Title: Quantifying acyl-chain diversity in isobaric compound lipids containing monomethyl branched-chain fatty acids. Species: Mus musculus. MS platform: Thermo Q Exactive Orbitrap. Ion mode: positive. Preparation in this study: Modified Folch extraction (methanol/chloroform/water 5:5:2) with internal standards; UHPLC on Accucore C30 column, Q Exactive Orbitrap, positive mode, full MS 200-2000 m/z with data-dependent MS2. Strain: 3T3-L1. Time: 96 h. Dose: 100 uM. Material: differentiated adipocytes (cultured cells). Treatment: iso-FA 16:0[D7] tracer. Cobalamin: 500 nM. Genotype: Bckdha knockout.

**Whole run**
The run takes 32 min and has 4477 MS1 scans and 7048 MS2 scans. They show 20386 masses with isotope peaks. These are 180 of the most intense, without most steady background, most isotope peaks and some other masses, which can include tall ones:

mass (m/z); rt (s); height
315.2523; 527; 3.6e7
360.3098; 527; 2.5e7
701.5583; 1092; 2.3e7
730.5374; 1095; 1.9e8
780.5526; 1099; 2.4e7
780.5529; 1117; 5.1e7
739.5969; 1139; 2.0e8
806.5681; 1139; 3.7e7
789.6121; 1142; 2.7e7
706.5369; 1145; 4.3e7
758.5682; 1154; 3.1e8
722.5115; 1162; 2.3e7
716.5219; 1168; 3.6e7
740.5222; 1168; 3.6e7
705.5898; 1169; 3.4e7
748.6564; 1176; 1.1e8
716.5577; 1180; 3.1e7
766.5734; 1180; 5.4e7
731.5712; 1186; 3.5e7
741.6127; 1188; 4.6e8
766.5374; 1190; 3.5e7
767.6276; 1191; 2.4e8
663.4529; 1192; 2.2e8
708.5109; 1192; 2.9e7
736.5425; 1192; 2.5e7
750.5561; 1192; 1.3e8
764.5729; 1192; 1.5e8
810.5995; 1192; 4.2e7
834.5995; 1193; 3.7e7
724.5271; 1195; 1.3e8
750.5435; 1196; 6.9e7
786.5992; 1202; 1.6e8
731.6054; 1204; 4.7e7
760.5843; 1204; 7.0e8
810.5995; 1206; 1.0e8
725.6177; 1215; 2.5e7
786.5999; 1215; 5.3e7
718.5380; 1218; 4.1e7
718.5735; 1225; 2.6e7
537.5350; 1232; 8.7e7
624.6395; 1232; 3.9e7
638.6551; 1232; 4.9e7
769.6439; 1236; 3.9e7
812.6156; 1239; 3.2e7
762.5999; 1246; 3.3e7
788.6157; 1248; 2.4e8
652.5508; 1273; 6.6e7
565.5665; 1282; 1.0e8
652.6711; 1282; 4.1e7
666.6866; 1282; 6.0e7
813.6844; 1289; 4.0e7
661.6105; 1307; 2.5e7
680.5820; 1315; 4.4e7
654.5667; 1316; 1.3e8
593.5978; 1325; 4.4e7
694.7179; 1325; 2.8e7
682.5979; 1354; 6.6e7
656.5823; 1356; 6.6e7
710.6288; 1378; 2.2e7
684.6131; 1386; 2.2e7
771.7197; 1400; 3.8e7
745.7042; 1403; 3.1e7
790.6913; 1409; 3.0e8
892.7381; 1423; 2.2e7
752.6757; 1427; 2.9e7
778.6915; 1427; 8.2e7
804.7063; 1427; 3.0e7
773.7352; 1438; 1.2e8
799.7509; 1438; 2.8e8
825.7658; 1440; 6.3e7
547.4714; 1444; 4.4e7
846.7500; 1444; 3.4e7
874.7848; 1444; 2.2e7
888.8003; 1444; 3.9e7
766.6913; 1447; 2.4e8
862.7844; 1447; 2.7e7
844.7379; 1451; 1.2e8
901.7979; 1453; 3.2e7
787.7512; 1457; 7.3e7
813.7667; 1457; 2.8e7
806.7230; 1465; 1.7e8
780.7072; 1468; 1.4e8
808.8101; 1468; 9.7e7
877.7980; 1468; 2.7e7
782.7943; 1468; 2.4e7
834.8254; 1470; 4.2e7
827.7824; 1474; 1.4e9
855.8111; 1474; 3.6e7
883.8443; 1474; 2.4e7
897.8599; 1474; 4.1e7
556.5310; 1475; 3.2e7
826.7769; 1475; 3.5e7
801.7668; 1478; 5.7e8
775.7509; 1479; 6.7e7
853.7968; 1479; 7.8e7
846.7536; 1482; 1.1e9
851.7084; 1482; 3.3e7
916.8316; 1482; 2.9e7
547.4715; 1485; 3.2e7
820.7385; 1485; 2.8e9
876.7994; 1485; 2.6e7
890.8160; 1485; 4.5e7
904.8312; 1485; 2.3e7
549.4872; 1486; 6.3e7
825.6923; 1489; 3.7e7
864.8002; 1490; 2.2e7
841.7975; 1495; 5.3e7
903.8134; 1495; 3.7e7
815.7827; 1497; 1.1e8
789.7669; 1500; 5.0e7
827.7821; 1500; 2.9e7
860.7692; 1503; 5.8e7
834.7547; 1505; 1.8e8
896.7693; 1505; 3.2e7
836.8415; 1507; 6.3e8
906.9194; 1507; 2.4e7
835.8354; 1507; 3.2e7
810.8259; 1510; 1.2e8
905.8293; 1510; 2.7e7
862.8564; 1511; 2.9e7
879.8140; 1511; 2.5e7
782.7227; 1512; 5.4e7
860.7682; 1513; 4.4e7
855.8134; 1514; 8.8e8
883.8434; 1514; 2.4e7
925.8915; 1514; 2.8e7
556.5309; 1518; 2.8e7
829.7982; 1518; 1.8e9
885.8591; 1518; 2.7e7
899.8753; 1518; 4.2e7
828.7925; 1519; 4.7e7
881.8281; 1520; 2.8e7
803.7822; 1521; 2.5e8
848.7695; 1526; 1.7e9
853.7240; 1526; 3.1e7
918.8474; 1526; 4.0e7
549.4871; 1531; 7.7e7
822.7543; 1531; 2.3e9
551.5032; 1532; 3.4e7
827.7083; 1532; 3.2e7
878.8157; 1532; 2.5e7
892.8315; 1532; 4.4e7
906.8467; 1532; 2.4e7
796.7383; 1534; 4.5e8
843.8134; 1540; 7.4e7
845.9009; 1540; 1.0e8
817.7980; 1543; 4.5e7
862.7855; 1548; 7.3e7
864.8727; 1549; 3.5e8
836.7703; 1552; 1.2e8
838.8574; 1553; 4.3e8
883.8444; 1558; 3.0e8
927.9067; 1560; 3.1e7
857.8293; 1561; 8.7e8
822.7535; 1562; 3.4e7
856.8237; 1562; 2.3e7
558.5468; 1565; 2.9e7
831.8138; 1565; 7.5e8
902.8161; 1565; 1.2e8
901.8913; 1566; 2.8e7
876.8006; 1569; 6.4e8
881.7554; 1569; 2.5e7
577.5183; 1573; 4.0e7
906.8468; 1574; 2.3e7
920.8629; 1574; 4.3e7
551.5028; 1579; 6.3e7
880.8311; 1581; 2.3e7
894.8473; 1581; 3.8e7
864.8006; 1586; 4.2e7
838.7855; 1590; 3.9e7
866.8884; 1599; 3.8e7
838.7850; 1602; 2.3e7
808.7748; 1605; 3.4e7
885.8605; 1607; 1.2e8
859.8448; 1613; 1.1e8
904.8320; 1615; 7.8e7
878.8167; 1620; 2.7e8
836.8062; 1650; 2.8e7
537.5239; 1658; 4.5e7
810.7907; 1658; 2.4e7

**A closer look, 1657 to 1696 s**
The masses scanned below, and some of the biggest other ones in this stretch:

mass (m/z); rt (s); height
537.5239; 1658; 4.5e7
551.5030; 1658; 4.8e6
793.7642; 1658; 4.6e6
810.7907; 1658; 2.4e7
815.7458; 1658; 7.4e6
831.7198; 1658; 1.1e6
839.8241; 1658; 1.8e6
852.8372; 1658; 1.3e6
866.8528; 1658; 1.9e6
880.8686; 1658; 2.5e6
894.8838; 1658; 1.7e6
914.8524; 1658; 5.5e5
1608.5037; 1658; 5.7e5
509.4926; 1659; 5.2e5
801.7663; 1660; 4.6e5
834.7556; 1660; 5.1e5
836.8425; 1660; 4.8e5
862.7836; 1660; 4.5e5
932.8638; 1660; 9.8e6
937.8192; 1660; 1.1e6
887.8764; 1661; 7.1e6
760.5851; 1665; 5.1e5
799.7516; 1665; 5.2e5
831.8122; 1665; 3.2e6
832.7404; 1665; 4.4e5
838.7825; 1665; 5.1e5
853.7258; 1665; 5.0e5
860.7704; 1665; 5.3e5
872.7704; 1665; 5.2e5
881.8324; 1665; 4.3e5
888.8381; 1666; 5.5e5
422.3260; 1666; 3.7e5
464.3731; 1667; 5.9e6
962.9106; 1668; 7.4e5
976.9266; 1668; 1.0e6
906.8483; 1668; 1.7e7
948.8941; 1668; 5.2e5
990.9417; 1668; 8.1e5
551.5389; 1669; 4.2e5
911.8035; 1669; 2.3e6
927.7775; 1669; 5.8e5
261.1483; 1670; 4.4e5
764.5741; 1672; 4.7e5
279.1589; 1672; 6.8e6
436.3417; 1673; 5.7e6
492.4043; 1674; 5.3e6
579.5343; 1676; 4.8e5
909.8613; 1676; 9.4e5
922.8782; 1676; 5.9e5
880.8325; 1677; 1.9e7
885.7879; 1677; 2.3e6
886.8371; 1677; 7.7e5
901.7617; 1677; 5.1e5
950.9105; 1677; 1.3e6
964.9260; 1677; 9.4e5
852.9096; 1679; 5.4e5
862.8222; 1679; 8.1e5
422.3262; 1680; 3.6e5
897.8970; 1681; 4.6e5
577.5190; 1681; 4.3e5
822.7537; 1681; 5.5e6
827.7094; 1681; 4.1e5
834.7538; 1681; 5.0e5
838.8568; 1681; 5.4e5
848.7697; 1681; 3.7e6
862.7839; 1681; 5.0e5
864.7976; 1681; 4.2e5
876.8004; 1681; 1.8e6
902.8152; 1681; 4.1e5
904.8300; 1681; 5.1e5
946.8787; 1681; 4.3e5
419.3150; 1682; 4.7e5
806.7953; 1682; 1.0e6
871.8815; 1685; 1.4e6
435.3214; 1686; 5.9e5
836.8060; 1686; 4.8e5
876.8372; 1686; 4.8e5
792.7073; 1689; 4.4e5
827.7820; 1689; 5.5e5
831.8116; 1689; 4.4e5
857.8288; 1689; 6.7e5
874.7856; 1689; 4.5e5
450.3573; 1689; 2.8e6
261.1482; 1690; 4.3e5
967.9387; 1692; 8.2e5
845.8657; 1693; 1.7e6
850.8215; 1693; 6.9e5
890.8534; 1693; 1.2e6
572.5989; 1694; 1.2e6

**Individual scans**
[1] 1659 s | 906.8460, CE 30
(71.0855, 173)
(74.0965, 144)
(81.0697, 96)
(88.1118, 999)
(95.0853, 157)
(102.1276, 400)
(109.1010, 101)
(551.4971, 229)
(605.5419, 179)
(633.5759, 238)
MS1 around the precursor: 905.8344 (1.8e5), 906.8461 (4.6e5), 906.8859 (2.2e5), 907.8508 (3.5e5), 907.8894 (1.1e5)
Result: Ion formula C57H112NO6+; adduct and structure open. Likely class: Glycerolipids.
Assigned peaks: m/z 109.1010 C8H13+; m/z 95.0853 C7H11+; m/z 81.0697 C6H9+; m/z 71.0855 C5H11+

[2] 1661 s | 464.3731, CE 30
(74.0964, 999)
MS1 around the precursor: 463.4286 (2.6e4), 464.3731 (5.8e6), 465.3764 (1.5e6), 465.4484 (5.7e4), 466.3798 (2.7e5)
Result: Tentative composition C28H50NO4+.
Assigned peaks: m/z 74.0964 C4H12N+

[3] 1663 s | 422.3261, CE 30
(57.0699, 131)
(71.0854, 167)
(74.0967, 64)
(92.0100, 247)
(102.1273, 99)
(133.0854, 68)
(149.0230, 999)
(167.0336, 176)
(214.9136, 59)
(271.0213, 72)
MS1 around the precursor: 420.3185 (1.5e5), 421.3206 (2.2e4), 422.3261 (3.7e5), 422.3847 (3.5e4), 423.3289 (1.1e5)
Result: Ion C25H44NO4+, likely [M+NH4]+ of C25H40O4; structure open. Likely class: Benzene and substituted derivatives.
Assigned peaks: m/z 167.0336 C8H7O4+; m/z 149.0230 C8H5O3+; m/z 71.0854 C5H11+; m/z 57.0699 C4H9+

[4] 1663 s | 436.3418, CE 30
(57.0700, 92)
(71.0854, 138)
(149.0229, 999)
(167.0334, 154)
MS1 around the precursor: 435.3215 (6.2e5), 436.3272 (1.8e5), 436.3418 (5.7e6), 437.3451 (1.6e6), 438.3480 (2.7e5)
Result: Ion C26H46NO4+, likely [M+NH4]+ of C26H42O4; structure open. Likely class: Benzene and substituted derivatives.
Assigned peaks: m/z 167.0334 C8H7O4+; m/z 149.0229 C8H5O3+; m/z 71.0854 C5H11+; m/z 57.0700 C4H9+
Candidates for C26H42O4 [M+NH4]+, with the chance of each: Dinonyl phthalate, CCCCCCCCCOC(=O)c1ccccc1C(=O)OCCCCCCCCC 11%; Octyl decyl phthalate, CCCCCCCCCCOC(=O)c1ccccc1C(=O)OCCCCCCCC 5%; 1-O-heptyl 2-O-undecyl benzene-1,2-dicarboxylate, CCCCCCCCCCCOC(=O)c1ccccc1C(=O)OCCCCCCC 4%; bis(2-ethylheptyl) benzene-1,2-dicarboxylate, CCCCCC(CC)COC(=O)c1ccccc1C(=O)OCC(CC)CCCCC 3%; other 77%

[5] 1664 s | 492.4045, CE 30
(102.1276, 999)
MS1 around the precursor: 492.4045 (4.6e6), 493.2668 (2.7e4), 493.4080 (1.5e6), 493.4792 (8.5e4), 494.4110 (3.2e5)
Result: Tentative composition C30H54NO4+.

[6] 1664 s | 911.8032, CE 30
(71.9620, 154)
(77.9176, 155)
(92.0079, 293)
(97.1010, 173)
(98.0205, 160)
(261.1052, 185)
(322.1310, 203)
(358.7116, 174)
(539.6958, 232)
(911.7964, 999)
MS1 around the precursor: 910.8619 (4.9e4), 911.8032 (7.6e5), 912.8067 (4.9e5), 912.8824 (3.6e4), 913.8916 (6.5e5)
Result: Appears at about the same time as scan 1, and the two masses fit one molecule, C57H108O6, as [M+NH4]+ there and [M+Na]+ here. The ion is then C57H108NaO6+.

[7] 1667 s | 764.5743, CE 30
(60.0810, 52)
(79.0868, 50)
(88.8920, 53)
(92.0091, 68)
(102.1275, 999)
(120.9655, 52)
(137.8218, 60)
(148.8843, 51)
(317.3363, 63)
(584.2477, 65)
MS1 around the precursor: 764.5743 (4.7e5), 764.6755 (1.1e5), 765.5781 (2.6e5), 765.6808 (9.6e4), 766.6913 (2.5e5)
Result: By mass alone: 102.1275 C6H16N+, 60.0810 C3H10N+. No formula scored well. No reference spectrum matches.

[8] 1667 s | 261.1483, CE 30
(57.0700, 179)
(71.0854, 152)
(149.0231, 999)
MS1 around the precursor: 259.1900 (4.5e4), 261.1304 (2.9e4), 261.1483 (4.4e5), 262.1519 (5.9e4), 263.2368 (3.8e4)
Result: Ion formula C16H21O3+; adduct and structure open. Likely class: Benzene and substituted derivatives.
Assigned peaks: m/z 149.0231 C8H5O3+; m/z 71.0854 C5H11+; m/z 57.0700 C4H9+

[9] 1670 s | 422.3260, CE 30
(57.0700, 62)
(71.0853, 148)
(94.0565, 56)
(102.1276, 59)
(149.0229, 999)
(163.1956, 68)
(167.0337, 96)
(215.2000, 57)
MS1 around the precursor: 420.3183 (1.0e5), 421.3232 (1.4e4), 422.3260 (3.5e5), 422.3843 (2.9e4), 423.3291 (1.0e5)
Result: Ion C25H44NO4+, likely [M+NH4]+ of C25H40O4; structure open. Likely class: Benzene and substituted derivatives.
Assigned peaks: m/z 215.2000 C13H27O2+; m/z 167.0337 C8H7O4+; m/z 149.0229 C8H5O3+; m/z 71.0853 C5H11+; m/z 57.0700 C4H9+

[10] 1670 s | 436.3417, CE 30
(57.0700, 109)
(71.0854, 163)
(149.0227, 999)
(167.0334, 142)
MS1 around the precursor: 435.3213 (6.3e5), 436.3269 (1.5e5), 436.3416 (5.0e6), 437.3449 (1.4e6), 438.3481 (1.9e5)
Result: Ion C26H46NO4+, likely [M+NH4]+ of C26H42O4; structure open. Likely class: Benzene and substituted derivatives.
Assigned peaks: m/z 167.0334 C8H7O4+; m/z 149.0227 C8H5O3+; m/z 71.0854 C5H11+; m/z 57.0700 C4H9+
Candidates for C26H42O4 [M+NH4]+, with the chance of each: Dinonyl phthalate, CCCCCCCCCOC(=O)c1ccccc1C(=O)OCCCCCCCCC 11%; Octyl decyl phthalate, CCCCCCCCCCOC(=O)c1ccccc1C(=O)OCCCCCCCC 5%; 1-O-heptyl 2-O-undecyl benzene-1,2-dicarboxylate, CCCCCCCCCCCOC(=O)c1ccccc1C(=O)OCCCCCCC 4%; bis(2-ethylheptyl) benzene-1,2-dicarboxylate, CCCCCC(CC)COC(=O)c1ccccc1C(=O)OCC(CC)CCCCC 3%; other 77%

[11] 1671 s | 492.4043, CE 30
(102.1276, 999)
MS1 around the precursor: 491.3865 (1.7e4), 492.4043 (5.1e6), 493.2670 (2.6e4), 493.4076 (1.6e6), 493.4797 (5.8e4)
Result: Tentative composition C30H54NO4+.

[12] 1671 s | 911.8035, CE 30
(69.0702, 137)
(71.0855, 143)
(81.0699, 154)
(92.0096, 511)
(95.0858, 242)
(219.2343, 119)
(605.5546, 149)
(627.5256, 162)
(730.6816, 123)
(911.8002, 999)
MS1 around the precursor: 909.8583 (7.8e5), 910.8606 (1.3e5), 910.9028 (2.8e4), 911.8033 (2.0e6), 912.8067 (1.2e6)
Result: Appears at about the same time as scan 1, and together they fit one molecule, C57H108O6, as [M+NH4]+ there and [M+Na]+ here. That would make the ion C57H108NaO6+.
Assigned peaks: m/z 911.8002 C57H108NaO6+ precursor; m/z 95.0858 C7H11+; m/z 81.0699 C6H9+; m/z 71.0855 C5H11+; m/z 69.0702 C5H9+

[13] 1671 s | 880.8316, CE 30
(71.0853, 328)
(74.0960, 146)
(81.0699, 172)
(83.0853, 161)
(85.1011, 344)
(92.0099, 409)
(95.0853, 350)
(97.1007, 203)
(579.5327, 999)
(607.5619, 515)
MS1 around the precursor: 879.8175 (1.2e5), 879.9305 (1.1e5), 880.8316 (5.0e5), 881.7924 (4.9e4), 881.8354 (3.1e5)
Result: Ion formula C55H110NO6+; adduct and structure open. Likely class: Glycerolipids.
Assigned peaks: m/z 579.5327 C37H71O4+; m/z 97.1007 C7H13+; m/z 95.0853 C7H11+; m/z 85.1011 C6H13+; m/z 83.0853 C6H11+; m/z 81.0699 C6H9+; m/z 71.0853 C5H11+

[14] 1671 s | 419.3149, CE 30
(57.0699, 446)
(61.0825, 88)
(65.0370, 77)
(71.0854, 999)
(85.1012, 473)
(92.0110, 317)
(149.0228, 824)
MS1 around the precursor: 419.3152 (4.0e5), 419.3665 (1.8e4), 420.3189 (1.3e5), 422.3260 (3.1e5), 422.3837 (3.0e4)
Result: Ion C26H43O4+, likely [M+H]+ of C26H42O4; structure open. Likely class: Benzene and substituted derivatives.
Assigned peaks: m/z 149.0228 C8H5O3+; m/z 85.1012 C6H13+; m/z 71.0854 C5H11+; m/z 57.0699 C4H9+

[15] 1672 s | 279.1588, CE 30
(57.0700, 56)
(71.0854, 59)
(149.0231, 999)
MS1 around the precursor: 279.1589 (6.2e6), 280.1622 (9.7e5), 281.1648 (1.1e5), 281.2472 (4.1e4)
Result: [M+H]+ of C16H22O4; best candidate, uncertain: MEHP, CCCCC(CC)COC(=O)c1ccccc1C(=O)O. Likely class: Benzene and substituted derivatives.
Assigned peaks: m/z 149.0231 C8H5O3+; m/z 71.0854 C5H11+; m/z 57.0700 C4H9+
Candidates for C16H22O4 [M+H]+, with the chance of each: MEHP, CCCCC(CC)COC(=O)c1ccccc1C(=O)O 67%; Octyl hydrogen phthalate, CCCCCCCCOC(=O)c1ccccc1C(=O)O 4%; other 29%

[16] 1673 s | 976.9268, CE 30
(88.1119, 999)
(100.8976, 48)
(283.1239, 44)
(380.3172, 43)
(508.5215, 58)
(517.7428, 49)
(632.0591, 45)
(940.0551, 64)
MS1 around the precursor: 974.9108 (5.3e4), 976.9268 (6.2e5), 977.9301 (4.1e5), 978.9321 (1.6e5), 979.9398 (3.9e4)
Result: Tentative composition C62H122NO6+.

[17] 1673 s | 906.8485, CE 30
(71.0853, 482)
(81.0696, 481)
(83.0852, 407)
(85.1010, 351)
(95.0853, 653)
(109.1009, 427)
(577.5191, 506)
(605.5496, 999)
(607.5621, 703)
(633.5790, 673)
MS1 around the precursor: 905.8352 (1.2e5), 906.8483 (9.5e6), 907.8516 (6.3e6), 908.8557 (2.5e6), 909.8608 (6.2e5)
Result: [M+NH4]+ of TG 54:1, C57H108O6 (rule-based lipid annotation). Only the total of carbons and double bonds is known.
Assigned peaks: m/z 633.5790 C41H77O4+; m/z 607.5621 C39H75O4+; m/z 605.5496 C39H73O4+; m/z 577.5191 C37H69O4+; m/z 109.1009 C8H13+; m/z 95.0853 C7H11+; m/z 85.1010 C6H13+; m/z 83.0852 C6H11+; m/z 81.0696 C6H9+; m/z 71.0853 C5H11+

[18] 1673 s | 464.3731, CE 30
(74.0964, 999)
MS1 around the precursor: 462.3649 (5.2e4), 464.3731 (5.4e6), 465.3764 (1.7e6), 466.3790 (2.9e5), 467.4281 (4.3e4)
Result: Tentative composition C28H50NO4+.
Assigned peaks: m/z 74.0964 C4H12N+

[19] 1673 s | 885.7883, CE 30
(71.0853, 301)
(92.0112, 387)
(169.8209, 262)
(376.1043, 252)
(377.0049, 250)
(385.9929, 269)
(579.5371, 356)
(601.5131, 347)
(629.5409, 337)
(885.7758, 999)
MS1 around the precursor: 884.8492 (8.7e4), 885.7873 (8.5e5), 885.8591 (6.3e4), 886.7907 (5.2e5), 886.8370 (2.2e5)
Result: Comes out with scan 13, and together they fit one molecule, C55H106O6, as [M+NH4]+ there and [M+Na]+ here. The ion is then C55H106NaO6+.

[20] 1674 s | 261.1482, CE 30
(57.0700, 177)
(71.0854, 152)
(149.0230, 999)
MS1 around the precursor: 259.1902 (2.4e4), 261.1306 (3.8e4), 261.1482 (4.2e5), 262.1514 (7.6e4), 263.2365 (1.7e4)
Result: Ion formula C16H21O3+; adduct and structure open. Likely class: Benzene and substituted derivatives.
Assigned peaks: m/z 149.0230 C8H5O3+; m/z 71.0854 C5H11+; m/z 57.0700 C4H9+

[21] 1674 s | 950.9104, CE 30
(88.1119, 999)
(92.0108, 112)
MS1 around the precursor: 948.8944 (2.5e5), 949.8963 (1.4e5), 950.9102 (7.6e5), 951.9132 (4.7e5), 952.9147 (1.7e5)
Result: Tentative composition C60H120NO6+.

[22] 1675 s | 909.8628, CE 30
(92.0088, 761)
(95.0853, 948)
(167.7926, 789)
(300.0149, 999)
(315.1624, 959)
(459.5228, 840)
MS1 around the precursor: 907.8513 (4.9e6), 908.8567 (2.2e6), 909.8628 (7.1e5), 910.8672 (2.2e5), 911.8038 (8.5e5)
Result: Tentative composition C56H113N2O6+. This ion alone may not settle the call.

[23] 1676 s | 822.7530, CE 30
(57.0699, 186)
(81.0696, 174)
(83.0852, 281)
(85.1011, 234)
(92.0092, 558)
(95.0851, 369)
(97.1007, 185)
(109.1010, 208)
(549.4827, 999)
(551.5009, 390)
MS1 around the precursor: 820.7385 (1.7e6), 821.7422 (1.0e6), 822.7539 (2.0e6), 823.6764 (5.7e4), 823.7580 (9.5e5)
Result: Level 3: TG 48:1 | C51H96O6 | [M+NH4]+.
Assigned peaks: m/z 551.5009 C35H67O4+; m/z 109.1010 C8H13+; m/z 97.1007 C7H13+; m/z 95.0851 C7H11+; m/z 85.1011 C6H13+; m/z 83.0852 C6H11+; m/z 81.0696 C6H9+; m/z 57.0699 C4H9+

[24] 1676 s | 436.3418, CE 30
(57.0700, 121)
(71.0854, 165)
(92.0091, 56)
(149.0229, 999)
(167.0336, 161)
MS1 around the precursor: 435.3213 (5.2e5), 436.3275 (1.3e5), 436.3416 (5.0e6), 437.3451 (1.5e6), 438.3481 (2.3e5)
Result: Ion C26H46NO4+, likely [M+NH4]+ of C26H42O4; structure open. Likely class: Benzene and substituted derivatives.
Assigned peaks: m/z 167.0336 C8H7O4+; m/z 149.0229 C8H5O3+; m/z 71.0854 C5H11+; m/z 57.0700 C4H9+
Candidates for C26H42O4 [M+NH4]+, with the chance of each: Dinonyl phthalate, CCCCCCCCCOC(=O)c1ccccc1C(=O)OCCCCCCCCC 11%; Octyl decyl phthalate, CCCCCCCCCCOC(=O)c1ccccc1C(=O)OCCCCCCCC 5%; 1-O-heptyl 2-O-undecyl benzene-1,2-dicarboxylate, CCCCCCCCCCCOC(=O)c1ccccc1C(=O)OCCCCCCC 4%; bis(2-ethylheptyl) benzene-1,2-dicarboxylate, CCCCCC(CC)COC(=O)c1ccccc1C(=O)OCC(CC)CCCCC 3%; other 77%

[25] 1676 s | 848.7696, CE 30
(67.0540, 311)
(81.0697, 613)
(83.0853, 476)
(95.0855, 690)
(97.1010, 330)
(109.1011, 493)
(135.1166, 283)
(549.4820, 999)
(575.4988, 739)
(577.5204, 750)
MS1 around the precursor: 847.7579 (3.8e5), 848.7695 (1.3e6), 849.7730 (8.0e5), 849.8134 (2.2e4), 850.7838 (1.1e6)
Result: Ion formula C53H102NO6+; adduct and structure open. Likely class: Glycerolipids.
Assigned peaks: m/z 135.1166 C10H15+; m/z 109.1011 C8H13+; m/z 97.1010 C7H13+; m/z 95.0855 C7H11+; m/z 83.0853 C6H11+; m/z 81.0697 C6H9+; m/z 67.0540 C5H7+

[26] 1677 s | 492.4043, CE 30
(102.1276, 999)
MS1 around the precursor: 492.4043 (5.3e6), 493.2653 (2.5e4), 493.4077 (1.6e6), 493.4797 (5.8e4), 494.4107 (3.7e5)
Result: Tentative composition C30H54NO4+.

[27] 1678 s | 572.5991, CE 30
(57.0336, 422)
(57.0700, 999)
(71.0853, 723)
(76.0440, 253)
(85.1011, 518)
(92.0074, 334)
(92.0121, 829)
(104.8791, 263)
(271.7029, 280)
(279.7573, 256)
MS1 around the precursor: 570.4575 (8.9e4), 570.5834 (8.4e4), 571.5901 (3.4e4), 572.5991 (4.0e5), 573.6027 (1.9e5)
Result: By mass alone: 85.1011 C6H13+, 71.0853 C5H11+, 57.0700 C4H9+, 57.0336 C3H5O+. No formula scored well. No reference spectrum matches.

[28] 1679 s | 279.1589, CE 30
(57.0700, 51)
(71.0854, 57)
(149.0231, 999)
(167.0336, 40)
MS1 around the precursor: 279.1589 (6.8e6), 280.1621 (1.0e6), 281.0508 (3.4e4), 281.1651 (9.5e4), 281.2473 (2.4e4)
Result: [M+H]+ of C16H22O4; best candidate, uncertain: MEHP, CCCCC(CC)COC(=O)c1ccccc1C(=O)O. Likely class: Benzene and substituted derivatives.
Assigned peaks: m/z 167.0336 C8H7O4+; m/z 149.0231 C8H5O3+; m/z 71.0854 C5H11+; m/z 57.0700 C4H9+
Candidates for C16H22O4 [M+H]+, with the chance of each: MEHP, CCCCC(CC)COC(=O)c1ccccc1C(=O)O 67%; Octyl hydrogen phthalate, CCCCCCCCOC(=O)c1ccccc1C(=O)O 4%; other 29%

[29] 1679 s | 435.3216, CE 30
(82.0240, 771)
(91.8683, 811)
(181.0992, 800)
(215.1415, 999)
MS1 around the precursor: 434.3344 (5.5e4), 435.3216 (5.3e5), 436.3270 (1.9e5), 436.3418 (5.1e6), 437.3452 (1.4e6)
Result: Tentative composition C25H43N2O4+. Much of the strong signal is not assigned to this ion.

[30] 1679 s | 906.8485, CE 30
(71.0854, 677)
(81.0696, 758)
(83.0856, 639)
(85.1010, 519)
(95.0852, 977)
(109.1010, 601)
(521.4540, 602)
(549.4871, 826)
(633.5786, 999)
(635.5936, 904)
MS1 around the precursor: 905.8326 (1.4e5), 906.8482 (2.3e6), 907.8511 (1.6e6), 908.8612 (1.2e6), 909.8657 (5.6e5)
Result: Ion formula C57H112NO6+; adduct and structure open. Likely class: Glycerolipids.
Assigned peaks: m/z 635.5936 C41H79O4+; m/z 633.5786 C41H77O4+; m/z 549.4871 C35H65O4+; m/z 521.4540 C33H61O4+; m/z 109.1010 C8H13+; m/z 95.0852 C7H11+; m/z 85.1010 C6H13+; m/z 83.0856 C6H11+; m/z 81.0696 C6H9+; m/z 71.0854 C5H11+

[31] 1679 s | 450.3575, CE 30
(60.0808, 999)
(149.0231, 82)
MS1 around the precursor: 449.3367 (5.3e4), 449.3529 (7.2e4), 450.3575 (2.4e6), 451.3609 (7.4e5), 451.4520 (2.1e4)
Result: Ion formula C27H48NO4+; adduct and structure open. This scan alone may not settle the call.
Assigned peaks: m/z 149.0231 C8H5O3+; m/z 60.0808 C3H10N+

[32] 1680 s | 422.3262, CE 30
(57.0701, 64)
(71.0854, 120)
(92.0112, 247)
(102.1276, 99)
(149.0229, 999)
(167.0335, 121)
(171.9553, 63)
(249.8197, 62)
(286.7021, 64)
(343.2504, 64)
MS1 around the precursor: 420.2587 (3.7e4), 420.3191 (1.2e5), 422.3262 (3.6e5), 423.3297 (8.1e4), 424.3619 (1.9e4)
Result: Ion C25H44NO4+, likely [M+NH4]+ of C25H40O4; structure open. Likely class: Benzene and substituted derivatives.
Assigned peaks: m/z 167.0335 C8H7O4+; m/z 149.0229 C8H5O3+; m/z 71.0854 C5H11+; m/z 57.0701 C4H9+

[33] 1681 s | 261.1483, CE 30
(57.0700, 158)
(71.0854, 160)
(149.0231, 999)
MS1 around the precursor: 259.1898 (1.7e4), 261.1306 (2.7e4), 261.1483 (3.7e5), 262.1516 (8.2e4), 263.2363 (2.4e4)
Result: Ion formula C16H21O3+; adduct and structure open. Likely class: Benzene and substituted derivatives.
Assigned peaks: m/z 149.0231 C8H5O3+; m/z 71.0854 C5H11+; m/z 57.0700 C4H9+

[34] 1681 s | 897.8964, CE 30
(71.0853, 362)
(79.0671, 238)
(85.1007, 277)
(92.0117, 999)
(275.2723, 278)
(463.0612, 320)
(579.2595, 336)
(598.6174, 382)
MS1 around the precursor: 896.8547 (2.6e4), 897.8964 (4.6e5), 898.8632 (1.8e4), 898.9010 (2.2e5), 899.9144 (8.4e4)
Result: By mass alone: 85.1007 C6H13+, 71.0853 C5H11+. No formula scored well. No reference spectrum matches.

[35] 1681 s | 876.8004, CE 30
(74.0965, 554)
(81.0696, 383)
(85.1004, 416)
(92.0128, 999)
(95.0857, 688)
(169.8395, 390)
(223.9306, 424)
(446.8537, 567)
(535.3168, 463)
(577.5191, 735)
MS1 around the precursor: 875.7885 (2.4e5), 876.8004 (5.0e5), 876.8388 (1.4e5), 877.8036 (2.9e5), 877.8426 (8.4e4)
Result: Ion formula C55H106NO6+; adduct and structure open. Likely class: Glycerolipids.
Assigned peaks: m/z 577.5191 C37H69O4+; m/z 95.0857 C7H11+; m/z 85.1004 C6H13+; m/z 81.0696 C6H9+

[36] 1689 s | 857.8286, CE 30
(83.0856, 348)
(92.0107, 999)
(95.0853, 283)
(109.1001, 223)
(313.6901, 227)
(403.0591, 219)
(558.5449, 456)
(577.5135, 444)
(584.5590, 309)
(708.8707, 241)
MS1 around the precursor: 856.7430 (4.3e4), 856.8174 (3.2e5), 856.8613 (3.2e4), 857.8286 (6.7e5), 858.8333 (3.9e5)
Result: By mass alone: 95.0853 C7H11+, 83.0856 C6H11+. No formula scored well. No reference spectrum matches.

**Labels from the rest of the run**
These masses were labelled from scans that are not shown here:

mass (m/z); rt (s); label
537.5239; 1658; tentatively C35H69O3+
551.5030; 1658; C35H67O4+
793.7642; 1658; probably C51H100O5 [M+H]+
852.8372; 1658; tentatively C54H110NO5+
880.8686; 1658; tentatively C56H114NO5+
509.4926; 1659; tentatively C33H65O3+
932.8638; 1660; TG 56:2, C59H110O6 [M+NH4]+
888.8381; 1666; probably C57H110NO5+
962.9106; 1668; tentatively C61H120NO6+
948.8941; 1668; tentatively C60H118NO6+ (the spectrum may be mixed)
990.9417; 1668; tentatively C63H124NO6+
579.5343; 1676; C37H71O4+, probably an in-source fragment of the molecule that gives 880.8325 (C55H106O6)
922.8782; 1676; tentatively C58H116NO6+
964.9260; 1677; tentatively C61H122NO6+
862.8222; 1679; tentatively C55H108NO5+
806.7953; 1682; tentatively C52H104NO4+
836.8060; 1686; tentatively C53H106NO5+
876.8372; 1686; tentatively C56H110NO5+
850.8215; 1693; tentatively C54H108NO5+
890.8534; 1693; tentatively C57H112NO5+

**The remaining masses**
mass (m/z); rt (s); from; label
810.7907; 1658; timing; probably [M+NH4]+ of the molecule that gives 793.7642 (C51H100O5)
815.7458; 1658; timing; probably [M+Na]+ of the molecule that gives 793.7642 (C51H100O5)
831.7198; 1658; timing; probably [M+K]+ of the molecule that gives 793.7642 (C51H100O5)
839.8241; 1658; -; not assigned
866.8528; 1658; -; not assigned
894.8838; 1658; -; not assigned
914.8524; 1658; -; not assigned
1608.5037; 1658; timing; probably [2M+Na]+ of the molecule that gives 793.7642 (C51H100O5)
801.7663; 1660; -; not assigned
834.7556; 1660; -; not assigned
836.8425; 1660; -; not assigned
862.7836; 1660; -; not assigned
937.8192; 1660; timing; probably [M+Na]+ of the molecule that gives 932.8638 (TG 56:2)
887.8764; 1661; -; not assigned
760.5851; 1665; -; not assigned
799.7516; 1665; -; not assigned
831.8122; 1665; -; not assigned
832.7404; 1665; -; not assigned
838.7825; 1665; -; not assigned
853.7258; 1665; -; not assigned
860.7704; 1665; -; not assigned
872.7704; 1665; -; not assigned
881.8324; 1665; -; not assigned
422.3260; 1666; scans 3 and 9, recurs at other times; probably C25H40O4 [M+NH4]+ (perhaps background, or a peak's tail)
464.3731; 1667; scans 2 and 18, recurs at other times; tentatively C28H50NO4+ (perhaps background, or a peak's tail)
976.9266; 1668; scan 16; tentatively C62H122NO6+
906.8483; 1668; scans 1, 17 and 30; TG 54:1, C57H108O6 [M+NH4]+
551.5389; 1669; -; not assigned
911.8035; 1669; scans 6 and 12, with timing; probably [M+Na]+ of the molecule that gives 906.8483 (TG 54:1)
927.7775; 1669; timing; probably [M+K]+ of the molecule that gives 906.8483 (TG 54:1)
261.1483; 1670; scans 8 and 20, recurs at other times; C16H21O3+ (perhaps background, or a peak's tail)
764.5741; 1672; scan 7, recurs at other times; not assigned (perhaps background, or a peak's tail)
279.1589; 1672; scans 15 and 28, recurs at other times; tentatively MEHP, C16H22O4 [M+H]+, usually a lab contaminant (perhaps background, or a peak's tail)
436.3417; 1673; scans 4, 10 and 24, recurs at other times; probably C26H42O4 [M+NH4]+ (perhaps background, or a peak's tail)
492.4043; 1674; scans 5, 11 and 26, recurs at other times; tentatively C30H54NO4+ (perhaps background, or a peak's tail)
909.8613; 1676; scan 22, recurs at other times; tentatively C56H113N2O6+ (perhaps background, or a peak's tail)
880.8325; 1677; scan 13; C55H110NO6+, which with 885.7879, 901.7617 and 579.5343 fits [M+NH4]+ of C55H106O6
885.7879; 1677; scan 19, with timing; probably [M+Na]+ of the molecule that gives 880.8325 (C55H106O6)
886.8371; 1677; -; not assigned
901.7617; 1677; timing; probably [M+K]+ of the molecule that gives 880.8325 (C55H106O6)
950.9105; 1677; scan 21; tentatively C60H120NO6+
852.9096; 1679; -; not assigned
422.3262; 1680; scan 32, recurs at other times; probably C25H40O4 [M+NH4]+ (perhaps background, or a peak's tail)
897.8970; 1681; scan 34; not assigned
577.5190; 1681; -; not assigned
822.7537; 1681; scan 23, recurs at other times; TG 48:1, C51H96O6 [M+NH4]+ (perhaps background, or a peak's tail)
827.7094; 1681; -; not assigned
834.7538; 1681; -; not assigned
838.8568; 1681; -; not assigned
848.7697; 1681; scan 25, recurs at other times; C53H102NO6+ (perhaps background, or a peak's tail)
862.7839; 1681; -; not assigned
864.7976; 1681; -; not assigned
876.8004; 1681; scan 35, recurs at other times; C55H106NO6+ (perhaps background, or a peak's tail)
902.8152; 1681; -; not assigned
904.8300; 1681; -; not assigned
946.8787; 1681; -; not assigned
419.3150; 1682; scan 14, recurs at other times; probably C26H42O4 [M+H]+ (perhaps background, or a peak's tail)
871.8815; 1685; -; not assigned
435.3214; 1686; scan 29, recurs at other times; tentatively C25H43N2O4+ (the spectrum may be mixed) (perhaps background, or a peak's tail)
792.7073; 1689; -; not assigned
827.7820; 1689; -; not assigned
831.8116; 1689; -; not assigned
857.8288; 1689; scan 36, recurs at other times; not assigned (perhaps background, or a peak's tail)
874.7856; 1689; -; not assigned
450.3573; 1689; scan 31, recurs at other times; probably C27H48NO4+ (perhaps background, or a peak's tail)
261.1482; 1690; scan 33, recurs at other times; C16H21O3+ (perhaps background, or a peak's tail)
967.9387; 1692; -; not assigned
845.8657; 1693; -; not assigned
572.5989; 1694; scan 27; not assigned

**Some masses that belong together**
- At 1658 s, 5 masses probably come from one molecule, C51H100O5: 793.7642 [M+H]+, 815.7458 [M+Na]+, 810.7907 [M+NH4]+, 831.7198 [M+K]+ and 1608.5037 [2M+Na]+.
- At 1660 s, 2 masses probably come from one molecule, TG 56:2 (C59H110O6): 932.8638 [M+NH4]+ and 937.8192 [M+Na]+.
- At 1668 s, 3 masses probably come from one molecule, TG 54:1 (C57H108O6): 906.8483 [M+NH4]+, 911.8035 [M+Na]+ and 927.7775 [M+K]+.
- At 1677 s, 4 masses probably come from one molecule, C55H106O6: 880.8325 [M+NH4]+, 885.7879 [M+Na]+, 901.7617 [M+K]+ and 579.5343 fragment.